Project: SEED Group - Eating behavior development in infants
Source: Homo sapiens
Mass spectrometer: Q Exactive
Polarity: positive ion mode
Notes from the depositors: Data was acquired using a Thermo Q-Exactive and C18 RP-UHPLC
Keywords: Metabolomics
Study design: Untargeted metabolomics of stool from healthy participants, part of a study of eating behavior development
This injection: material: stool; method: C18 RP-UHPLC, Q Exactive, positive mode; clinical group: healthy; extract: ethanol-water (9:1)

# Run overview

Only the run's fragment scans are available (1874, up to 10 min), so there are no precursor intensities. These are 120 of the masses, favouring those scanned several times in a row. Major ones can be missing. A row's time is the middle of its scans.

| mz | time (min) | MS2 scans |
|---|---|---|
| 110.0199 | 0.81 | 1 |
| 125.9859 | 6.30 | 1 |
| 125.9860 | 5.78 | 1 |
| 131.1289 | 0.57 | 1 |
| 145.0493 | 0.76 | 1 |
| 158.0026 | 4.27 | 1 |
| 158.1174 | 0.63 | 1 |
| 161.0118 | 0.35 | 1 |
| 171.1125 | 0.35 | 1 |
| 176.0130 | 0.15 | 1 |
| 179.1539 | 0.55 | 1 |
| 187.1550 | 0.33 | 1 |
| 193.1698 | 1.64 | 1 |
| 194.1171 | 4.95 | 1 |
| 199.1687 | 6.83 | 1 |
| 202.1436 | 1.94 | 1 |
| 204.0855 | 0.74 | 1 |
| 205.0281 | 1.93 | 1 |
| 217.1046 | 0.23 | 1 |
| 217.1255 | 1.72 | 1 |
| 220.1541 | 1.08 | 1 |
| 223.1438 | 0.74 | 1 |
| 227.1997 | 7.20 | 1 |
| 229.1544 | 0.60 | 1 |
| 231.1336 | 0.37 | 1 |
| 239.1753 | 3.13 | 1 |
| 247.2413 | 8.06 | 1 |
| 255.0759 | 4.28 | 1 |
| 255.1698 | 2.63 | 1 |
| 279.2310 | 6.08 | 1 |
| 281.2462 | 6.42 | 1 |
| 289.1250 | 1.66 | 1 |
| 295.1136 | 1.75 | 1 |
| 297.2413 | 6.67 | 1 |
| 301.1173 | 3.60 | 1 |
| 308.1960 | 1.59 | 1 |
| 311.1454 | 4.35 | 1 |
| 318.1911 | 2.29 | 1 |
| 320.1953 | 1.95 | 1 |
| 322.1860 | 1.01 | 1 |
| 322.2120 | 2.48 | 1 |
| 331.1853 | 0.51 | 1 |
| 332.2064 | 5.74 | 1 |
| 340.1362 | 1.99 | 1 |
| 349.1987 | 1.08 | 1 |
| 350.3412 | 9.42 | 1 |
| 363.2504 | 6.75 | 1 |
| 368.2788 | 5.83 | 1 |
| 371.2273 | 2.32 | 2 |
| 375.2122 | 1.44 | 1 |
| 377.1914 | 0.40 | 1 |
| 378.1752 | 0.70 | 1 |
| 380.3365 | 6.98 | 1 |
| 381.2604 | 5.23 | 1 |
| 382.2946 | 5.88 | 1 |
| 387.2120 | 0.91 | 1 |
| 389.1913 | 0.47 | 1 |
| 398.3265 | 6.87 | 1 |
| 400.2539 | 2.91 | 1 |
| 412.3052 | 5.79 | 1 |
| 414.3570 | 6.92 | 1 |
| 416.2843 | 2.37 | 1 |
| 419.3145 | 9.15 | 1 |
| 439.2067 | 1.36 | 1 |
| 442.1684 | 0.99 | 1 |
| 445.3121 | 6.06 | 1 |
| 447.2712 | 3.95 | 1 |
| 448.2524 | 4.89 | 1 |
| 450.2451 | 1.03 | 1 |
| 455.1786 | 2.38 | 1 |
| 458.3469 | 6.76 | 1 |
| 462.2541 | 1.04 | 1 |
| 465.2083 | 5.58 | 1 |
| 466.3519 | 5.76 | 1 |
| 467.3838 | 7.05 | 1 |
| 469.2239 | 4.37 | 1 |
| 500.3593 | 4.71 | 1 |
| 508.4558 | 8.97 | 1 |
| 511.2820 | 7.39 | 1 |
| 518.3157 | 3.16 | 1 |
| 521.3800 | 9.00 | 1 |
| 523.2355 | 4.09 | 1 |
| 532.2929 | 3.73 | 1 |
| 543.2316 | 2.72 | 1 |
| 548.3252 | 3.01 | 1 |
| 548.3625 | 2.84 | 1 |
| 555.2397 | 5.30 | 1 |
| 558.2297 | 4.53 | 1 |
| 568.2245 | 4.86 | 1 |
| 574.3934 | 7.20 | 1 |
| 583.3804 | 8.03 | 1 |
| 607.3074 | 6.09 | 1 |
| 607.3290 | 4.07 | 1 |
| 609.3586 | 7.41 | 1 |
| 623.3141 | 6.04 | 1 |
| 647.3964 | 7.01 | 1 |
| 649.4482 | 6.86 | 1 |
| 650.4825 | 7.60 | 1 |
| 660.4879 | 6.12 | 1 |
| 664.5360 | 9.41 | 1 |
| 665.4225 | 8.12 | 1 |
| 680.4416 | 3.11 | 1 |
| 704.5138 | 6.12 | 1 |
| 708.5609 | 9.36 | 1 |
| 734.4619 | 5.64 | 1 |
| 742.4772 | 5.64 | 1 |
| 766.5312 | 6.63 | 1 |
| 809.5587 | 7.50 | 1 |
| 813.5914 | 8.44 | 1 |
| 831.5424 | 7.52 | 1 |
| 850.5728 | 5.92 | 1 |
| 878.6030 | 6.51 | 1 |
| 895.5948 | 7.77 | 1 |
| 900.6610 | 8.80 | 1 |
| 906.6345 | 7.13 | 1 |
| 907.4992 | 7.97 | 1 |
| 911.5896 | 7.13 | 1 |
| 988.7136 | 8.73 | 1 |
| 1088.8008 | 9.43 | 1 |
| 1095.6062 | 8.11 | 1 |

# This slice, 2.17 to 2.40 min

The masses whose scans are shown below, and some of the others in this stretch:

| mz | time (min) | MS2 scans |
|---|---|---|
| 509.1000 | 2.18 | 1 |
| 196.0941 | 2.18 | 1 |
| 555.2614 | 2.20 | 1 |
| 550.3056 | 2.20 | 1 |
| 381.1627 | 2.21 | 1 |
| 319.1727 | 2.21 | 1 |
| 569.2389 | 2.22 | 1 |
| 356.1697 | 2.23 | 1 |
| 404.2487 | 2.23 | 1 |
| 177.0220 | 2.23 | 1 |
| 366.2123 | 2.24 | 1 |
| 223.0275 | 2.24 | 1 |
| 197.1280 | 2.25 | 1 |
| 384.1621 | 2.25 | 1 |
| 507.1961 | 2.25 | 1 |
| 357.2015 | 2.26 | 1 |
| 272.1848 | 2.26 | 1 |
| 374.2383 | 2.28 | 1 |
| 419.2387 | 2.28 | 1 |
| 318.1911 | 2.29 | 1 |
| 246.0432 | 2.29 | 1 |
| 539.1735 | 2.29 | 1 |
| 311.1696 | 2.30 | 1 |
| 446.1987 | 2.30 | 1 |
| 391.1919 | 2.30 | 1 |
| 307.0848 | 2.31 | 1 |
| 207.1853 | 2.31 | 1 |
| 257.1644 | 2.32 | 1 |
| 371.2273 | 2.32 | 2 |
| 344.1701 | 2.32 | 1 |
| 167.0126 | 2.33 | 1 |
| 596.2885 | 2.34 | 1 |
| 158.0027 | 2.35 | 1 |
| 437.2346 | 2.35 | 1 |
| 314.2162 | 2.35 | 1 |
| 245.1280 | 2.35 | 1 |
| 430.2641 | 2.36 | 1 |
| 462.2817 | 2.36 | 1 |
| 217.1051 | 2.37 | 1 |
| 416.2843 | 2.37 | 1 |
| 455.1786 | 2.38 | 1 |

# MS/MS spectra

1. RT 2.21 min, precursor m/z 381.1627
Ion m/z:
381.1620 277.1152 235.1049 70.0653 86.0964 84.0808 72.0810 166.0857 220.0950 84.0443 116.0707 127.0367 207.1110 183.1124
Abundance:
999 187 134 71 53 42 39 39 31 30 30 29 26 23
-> Precursor loses C6H10O4 to 235.1049. Small ions: 116.0707 C5H10NO2+, 86.0964 C5H12N+, 84.0808 C5H10N+, 84.0443 C4H6NO+, 72.0810 C4H10N+, 70.0653 C4H8N+. Candidate ion formulas, none certain: C18H25N2O7+, score 0.11. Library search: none.

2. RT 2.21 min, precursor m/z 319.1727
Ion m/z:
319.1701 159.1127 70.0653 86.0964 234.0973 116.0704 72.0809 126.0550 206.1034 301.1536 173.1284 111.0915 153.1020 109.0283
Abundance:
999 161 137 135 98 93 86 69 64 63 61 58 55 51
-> Small ions: 126.0550 C6H8NO2+, 116.0704 C5H10NO2+, 111.0915 C6H11N2+, 86.0964 C5H12N+, 72.0809 C4H10N+, 70.0653 C4H8N+. No formula scored well. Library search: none.

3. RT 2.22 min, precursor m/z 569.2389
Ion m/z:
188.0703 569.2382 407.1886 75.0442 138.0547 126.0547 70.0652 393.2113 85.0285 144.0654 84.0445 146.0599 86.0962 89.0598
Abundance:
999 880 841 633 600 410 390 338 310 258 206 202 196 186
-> Precursor loses C6H10O5 to 407.1886. Small ions: 144.0654 C6H10NO3+, 89.0598 C4H9O2+, 86.0962 C5H12N+, 85.0285 C4H5O2+, 84.0445 C4H6NO+, 75.0442 C3H7O2+, 70.0652 C4H8N+. No formula scored well. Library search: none.

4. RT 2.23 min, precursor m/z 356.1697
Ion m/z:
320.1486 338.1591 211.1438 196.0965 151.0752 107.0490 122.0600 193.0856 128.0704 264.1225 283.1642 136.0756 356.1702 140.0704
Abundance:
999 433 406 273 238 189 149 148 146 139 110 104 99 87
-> Ion C17H26NO7+, likely [M+H]+ of C17H25NO7; structure open. (p = 0.79).
Peaks:
  356.1702 precursor
  338.1591 C17H24NO6+ (loss of H2O)
  320.1486 C17H22NO5+ (loss of 2 H2O)
  264.1225 C14H18NO4+ (loss of C3H8O3)
  196.0965 C10H14NO3+
  193.0856 C11H13O3+
  151.0752 C9H11O2+
  140.0704 C7H10NO2+
  136.0756 C8H10NO+
  128.0704 C6H10NO2+
  122.0600 C7H8NO+
  107.0490 C7H7O+

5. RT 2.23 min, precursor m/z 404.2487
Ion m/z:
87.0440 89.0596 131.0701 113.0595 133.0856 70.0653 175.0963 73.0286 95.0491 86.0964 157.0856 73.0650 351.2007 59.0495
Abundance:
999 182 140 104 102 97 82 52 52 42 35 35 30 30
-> Tentative composition C16H38NO10+. This ion alone may not settle the call. (p = 0.85).
Peaks:
  175.0963 C8H15O4+
  131.0701 C6H11O3+
  113.0595 C6H9O2+
  95.0491 C6H7O+
  89.0596 C4H9O2+
  87.0440 C4H7O2+
  86.0964 C5H12N+
  73.0286 C3H5O2+
  70.0653 C4H8N+

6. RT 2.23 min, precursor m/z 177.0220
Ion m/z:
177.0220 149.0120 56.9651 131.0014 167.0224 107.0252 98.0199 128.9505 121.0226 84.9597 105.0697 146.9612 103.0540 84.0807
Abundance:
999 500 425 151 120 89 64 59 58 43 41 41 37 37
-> Probably not a sample metabolite as such: calcium adduct ion, CaC8H9O2+. (p = 0.67)

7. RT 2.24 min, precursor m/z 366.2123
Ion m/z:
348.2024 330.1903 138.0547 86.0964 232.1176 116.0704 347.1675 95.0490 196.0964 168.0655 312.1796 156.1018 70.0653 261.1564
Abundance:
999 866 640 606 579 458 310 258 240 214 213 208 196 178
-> Ion C17H28N5O4+, likely [M+H]+ of C17H27N5O4; structure open. This scan alone may not settle the call. (p = 0.80).
Peaks:
  348.2024 C17H26N5O3+ (loss of H2O)
  330.1903 C17H24N5O2+ (loss of 2 H2O)
  312.1796 C14H24N4O4+•
  261.1564 C10H21N4O4+
  232.1176 C11H14N5O+
  196.0964 C10H14NO3+
  168.0655 C8H10NO3+
  156.1018 C8H14NO2+
  138.0547 C7H8NO2+
  116.0704 C5H10NO2+
  95.0490 C6H7O+
  86.0964 C5H12N+
  70.0653 C4H8N+
Candidates for C17H27N5O4 [M+H]+, with the chance of each:
  12% CCC(C)C(NC(=O)C(N)Cc1cnc[nH]1)C(=O)N1CCCC1C(=O)O
  12% CC(C)CC(NC(=O)C(N)Cc1cnc[nH]1)C(=O)N1CCCC1C(=O)O
  76% none of these

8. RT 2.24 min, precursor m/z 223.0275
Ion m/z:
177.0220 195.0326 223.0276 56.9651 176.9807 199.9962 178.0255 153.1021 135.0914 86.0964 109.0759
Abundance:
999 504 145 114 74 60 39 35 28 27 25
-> Probably not a sample metabolite as such: calcium adduct ion, CaC9H11O4+. (p = 0.56)

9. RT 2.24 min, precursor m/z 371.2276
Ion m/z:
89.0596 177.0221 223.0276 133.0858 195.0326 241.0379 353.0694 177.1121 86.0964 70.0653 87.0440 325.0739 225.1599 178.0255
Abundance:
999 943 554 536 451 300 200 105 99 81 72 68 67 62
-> [M+H]+ of C16H34O9; best candidate, uncertain: Octaethylene glycol, OCCOCCOCCOCCOCCOCCOCCOCCO. Much of the strong signal is not assigned to this ion.

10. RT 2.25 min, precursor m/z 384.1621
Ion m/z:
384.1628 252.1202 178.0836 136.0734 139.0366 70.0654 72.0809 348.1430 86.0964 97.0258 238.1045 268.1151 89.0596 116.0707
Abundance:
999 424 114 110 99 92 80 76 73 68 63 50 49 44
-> Precursor loses 2 H2O to 348.1430, C5H8O4 to 252.1202, C6H10O4 to 238.1045. Small ions: 116.0707 C5H10NO2+, 89.0596 C4H9O2+, 86.0964 C5H12N+, 72.0809 C4H10N+, 70.0654 C4H8N+. Candidate ion formulas, none certain: C16H27NNaO8+, score 0.23. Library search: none.

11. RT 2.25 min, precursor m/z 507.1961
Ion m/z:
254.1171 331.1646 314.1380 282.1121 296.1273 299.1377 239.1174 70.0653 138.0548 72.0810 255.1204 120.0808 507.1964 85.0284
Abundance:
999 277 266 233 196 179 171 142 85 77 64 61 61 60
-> Precursor loses C6H8O6 to 331.1646. Small ions: 120.0808 C8H10N+, 85.0284 C4H5O2+, 72.0810 C4H10N+, 70.0653 C4H8N+. Candidate ion formulas, none certain: C24H31N2O10+, score 0.12. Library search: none.

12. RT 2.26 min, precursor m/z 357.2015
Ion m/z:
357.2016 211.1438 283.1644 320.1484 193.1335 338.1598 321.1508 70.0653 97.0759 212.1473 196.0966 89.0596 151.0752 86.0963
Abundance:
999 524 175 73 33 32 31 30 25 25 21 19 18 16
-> Precursor loses C6H10O4 to 211.1438. Small ions: 70.0653 C4H8N+. Candidate ion formulas, none certain: C17H29N2O6+, score 0.13. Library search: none.

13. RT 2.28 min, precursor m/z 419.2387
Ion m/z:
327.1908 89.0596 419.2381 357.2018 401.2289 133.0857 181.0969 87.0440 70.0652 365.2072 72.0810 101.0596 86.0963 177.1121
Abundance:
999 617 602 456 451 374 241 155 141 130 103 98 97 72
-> Precursor loses H2O to 401.2289, 3 H2O to 365.2072. Candidate ion formulas, none certain: C19H35N2O8+, score 0.59. Top candidate: [M+H]+ of C19H34N2O8. Assuming C19H35N2O8+: fragment formulas: 401.2289 C19H33N2O7+, 365.2072 C19H29N2O5+, 357.2018 C17H29N2O6+, 327.1908 C16H27N2O5+, 181.0969 C9H13N2O2+, 177.1121 C8H17O4+, 101.0596 C5H9O2+, 89.0596 C4H9O2+, 87.0440 C4H7O2+, 86.0963 C5H12N+, 72.0810 C4H10N+, 70.0652 C4H8N+. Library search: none.

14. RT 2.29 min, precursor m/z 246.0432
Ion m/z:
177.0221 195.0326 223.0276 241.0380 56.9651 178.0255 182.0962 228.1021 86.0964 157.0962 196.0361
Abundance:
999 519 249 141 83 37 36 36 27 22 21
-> Probably not a sample metabolite as such: calcium adduct ion, CaC11H12NO3+. (p = 0.63)

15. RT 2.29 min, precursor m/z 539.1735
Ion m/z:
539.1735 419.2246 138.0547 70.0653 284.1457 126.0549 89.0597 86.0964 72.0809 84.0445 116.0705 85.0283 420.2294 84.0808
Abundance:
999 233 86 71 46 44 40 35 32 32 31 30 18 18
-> Small ions: 116.0705 C5H10NO2+, 89.0597 C4H9O2+, 86.0964 C5H12N+, 85.0283 C4H5O2+, 84.0808 C5H10N+, 84.0445 C4H6NO+, 72.0809 C4H10N+, 70.0653 C4H8N+. No formula scored well. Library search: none.

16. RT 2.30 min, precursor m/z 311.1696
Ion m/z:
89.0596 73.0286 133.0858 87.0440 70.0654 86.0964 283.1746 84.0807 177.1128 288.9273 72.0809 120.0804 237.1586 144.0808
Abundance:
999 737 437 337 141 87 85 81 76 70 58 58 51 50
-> Small ions: 144.0808 C10H10N+, 120.0804 C8H10N+, 89.0596 C4H9O2+, 87.0440 C4H7O2+, 86.0964 C5H12N+, 84.0807 C5H10N+, 73.0286 C3H5O2+, 72.0809 C4H10N+, 70.0654 C4H8N+. Candidate ion formulas, none certain: C14H23N4O4+, score 0.10. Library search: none.

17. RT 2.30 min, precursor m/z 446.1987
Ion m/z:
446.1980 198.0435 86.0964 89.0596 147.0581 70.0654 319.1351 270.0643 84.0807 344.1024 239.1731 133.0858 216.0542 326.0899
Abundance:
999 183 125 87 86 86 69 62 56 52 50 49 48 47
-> Small ions: 89.0596 C4H9O2+, 86.0964 C5H12N+, 84.0807 C5H10N+, 70.0654 C4H8N+. No formula scored well. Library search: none.

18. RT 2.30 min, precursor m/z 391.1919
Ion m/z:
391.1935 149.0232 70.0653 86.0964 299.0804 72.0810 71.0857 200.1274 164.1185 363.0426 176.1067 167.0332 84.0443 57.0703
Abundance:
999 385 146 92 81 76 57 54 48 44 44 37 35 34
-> Small ions: 86.0964 C5H12N+, 84.0443 C4H6NO+, 72.0810 C4H10N+, 71.0857 C5H11+, 70.0653 C4H8N+, 57.0703 C4H9+. No formula scored well. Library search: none.

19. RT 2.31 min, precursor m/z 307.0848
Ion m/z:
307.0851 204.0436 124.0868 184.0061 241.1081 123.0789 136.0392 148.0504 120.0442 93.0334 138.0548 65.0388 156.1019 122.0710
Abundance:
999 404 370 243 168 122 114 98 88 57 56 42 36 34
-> [M+H]+ of C13H14N4O3S, probably Cc1cc(C)nc(NS(=O)(=O)c2ccc(NC=O)cc2)n1. (p = 0.73). Class: Benzene and substituted derivatives.
Peaks:
  307.0851 precursor
  241.1081 C13H13N4O+ (loss of H2O2S)
  204.0436 C6H10N3O3S+
  184.0061 C7H6NO3S+
  148.0504 C7H6N3O+
  138.0548 C7H8NO2+
  136.0392 C7H6NO2+
  124.0868 C6H10N3+
  123.0789 C6H9N3+•
  122.0710 C6H8N3+
  120.0442 C7H6NO+
  93.0334 C6H5O+
  65.0388 C5H5+
Candidates for C13H14N4O3S [M+H]+, with the chance of each:
  73% Cc1cc(C)nc(NS(=O)(=O)c2ccc(NC=O)cc2)n1
  27% none of these

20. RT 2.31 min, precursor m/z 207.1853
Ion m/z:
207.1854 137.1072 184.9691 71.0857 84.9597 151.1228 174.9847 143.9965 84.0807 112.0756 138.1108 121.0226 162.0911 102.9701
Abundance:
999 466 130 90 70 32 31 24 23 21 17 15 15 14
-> Ion C13H23N2+, likely [M+H]+ of C13H22N2; structure open. (p = 0.73).
Peaks:
  207.1854 precursor
  151.1228 C9H15N2+ (loss of C4H8)
  137.1072 C8H13N2+ (loss of C5H10)
  84.0807 C5H10N+
  71.0857 C5H11+

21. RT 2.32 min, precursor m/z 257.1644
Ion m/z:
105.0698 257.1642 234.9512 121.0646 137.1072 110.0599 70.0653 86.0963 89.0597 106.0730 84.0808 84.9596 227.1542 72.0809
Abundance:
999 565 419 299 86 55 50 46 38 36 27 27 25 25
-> Small ions: 137.1072 C8H13N2+, 105.0698 C8H9+. No formula scored well. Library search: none.

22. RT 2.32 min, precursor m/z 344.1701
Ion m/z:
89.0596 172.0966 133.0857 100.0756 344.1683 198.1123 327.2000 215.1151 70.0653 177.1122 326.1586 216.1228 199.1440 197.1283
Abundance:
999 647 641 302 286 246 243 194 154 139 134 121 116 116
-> Tentative composition C16H26NO7+. (p = 0.59).
Peaks:
  344.1683 precursor
  326.1586 C16H24NO6+ (loss of H2O)
  216.1228 C10H18NO4+
  198.1123 C10H16NO3+
  177.1122 C8H17O4+
  172.0966 C8H14NO3+
  100.0756 C5H10NO+
  89.0596 C4H9O2+
  70.0653 C4H8N+

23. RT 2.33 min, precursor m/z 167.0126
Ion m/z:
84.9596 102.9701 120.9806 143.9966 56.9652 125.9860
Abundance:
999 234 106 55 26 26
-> Reads as inorganic or metal-containing ion. (p = 0.80)

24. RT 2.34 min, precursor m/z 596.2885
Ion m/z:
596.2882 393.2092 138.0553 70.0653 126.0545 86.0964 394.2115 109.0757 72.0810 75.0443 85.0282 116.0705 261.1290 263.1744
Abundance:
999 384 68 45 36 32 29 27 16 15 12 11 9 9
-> Tentative composition C27H42N5O10+. This scan alone may not settle the call. (p = 0.63).
Peaks:
  596.2882 precursor
  138.0553 C7H8NO2+
  126.0545 C6H8NO2+
  109.0757 C6H9N2+
  86.0964 C5H12N+
  72.0810 C4H10N+
  70.0653 C4H8N+

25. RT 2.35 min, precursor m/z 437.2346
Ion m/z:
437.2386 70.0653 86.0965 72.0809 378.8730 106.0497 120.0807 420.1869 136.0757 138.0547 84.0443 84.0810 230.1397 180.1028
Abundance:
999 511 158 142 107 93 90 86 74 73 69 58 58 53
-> Small ions: 120.0807 C8H10N+, 106.0497 C3H8NO3+, 86.0965 C5H12N+, 84.0810 C5H10N+, 84.0443 C4H6NO+, 72.0809 C4H10N+, 70.0653 C4H8N+. No formula scored well. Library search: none.

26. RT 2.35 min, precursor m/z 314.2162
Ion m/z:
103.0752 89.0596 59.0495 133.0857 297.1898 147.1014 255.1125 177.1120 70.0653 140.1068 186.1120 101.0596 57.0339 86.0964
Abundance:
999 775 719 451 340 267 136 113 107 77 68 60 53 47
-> [M+NH4]+ of C13H28O7, probably hexaethylene glycol monomethyl ether, COCCOCCOCCOCCOCCOCCO. (p = 0.77).
Peaks:
  297.1898 C13H29O7+ (loss of NH3)
  147.1014 C7H15O3+
  103.0752 C5H11O2+
  101.0596 C5H9O2+
  89.0596 C4H9O2+
  59.0495 C3H7O+
  57.0339 C3H5O+
Candidates for C13H28O7 [M+NH4]+, with the chance of each:
  77% hexaethylene glycol monomethyl ether, COCCOCCOCCOCCOCCOCCO
  23% none of these

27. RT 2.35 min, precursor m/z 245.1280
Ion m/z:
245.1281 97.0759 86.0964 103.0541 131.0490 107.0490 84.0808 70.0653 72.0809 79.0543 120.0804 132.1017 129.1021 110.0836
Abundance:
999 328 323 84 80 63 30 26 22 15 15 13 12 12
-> Composition C14H17N2O2+; not identified further. (p = 1.00).
Peaks:
  245.1281 precursor
  131.0490 C9H7O+
  120.0804 C8H10N+
  107.0490 C7H7O+
  103.0541 C8H7+
  97.0759 C5H9N2+
  86.0964 C5H12N+
  84.0808 C5H10N+
  79.0543 C6H7+
  72.0809 C4H10N+
  70.0653 C4H8N+

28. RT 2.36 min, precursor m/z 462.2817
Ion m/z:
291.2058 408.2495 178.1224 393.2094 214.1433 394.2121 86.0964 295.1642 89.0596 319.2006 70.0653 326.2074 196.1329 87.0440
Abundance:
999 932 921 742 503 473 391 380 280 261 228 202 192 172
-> Precursor loses 3 H2O to 408.2495. Small ions: 89.0596 C4H9O2+, 87.0440 C4H7O2+, 86.0964 C5H12N+, 70.0653 C4H8N+. No formula scored well. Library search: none.

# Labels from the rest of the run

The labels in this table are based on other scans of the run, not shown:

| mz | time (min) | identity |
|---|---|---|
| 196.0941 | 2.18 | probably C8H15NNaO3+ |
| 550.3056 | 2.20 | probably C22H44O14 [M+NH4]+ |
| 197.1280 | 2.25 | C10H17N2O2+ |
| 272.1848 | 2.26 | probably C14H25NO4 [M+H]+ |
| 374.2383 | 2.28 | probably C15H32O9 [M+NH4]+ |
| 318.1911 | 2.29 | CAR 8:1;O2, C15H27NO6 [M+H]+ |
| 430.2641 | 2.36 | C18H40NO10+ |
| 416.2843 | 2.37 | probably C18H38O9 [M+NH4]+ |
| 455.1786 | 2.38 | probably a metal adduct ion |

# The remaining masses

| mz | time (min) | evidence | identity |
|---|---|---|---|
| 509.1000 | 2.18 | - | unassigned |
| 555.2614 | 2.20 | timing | probably [M+Na]+ of the molecule that gives 550.3056 (C22H44O14) |
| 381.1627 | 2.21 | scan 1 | unassigned |
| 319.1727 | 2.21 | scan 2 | unassigned |
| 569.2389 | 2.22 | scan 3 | unassigned |
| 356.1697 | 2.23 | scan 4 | probably C17H25NO7 [M+H]+ |
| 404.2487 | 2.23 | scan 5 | tentatively C16H38NO10+ |
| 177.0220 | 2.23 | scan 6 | probably a calcium adduct ion |
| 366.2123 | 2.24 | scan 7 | probably C17H27N5O4 [M+H]+ |
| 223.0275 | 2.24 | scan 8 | probably a calcium adduct ion |
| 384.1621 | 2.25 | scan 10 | unassigned |
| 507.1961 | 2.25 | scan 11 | unassigned |
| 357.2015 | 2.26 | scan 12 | unassigned |
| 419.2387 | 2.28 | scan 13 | unassigned |
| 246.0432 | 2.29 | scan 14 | probably a calcium adduct ion |
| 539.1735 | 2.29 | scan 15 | unassigned |
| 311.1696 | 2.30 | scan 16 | unassigned |
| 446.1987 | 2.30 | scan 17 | unassigned |
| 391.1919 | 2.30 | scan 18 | unassigned |
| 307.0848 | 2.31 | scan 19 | likely Cc1cc(C)nc(NS(=O)(=O)c2ccc(NC=O)cc2)n1, C13H14N4O3S [M+H]+ |
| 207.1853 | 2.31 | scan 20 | probably C13H22N2 [M+H]+ |
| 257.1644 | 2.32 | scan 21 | unassigned |
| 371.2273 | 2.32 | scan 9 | tentatively Octaethylene glycol, C16H34O9 [M+H]+ (the spectrum may be mixed), usually a lab contaminant |
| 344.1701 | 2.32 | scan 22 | tentatively C16H26NO7+ |
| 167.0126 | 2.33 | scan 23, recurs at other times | probably an inorganic or metal-containing ion (perhaps background, or a peak's tail) |
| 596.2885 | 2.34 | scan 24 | tentatively C27H42N5O10+ |
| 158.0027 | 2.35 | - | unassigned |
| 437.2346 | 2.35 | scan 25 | unassigned |
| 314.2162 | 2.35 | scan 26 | likely hexaethylene glycol monomethyl ether, C13H28O7 [M+NH4]+, usually a lab contaminant |
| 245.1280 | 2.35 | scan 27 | C14H17N2O2+ |
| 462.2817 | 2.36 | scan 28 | unassigned |
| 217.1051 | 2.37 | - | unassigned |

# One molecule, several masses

- At 2.20 min, 2 masses probably come from one molecule, C22H44O14: 550.3056 [M+NH4]+ and 555.2614 [M+Na]+.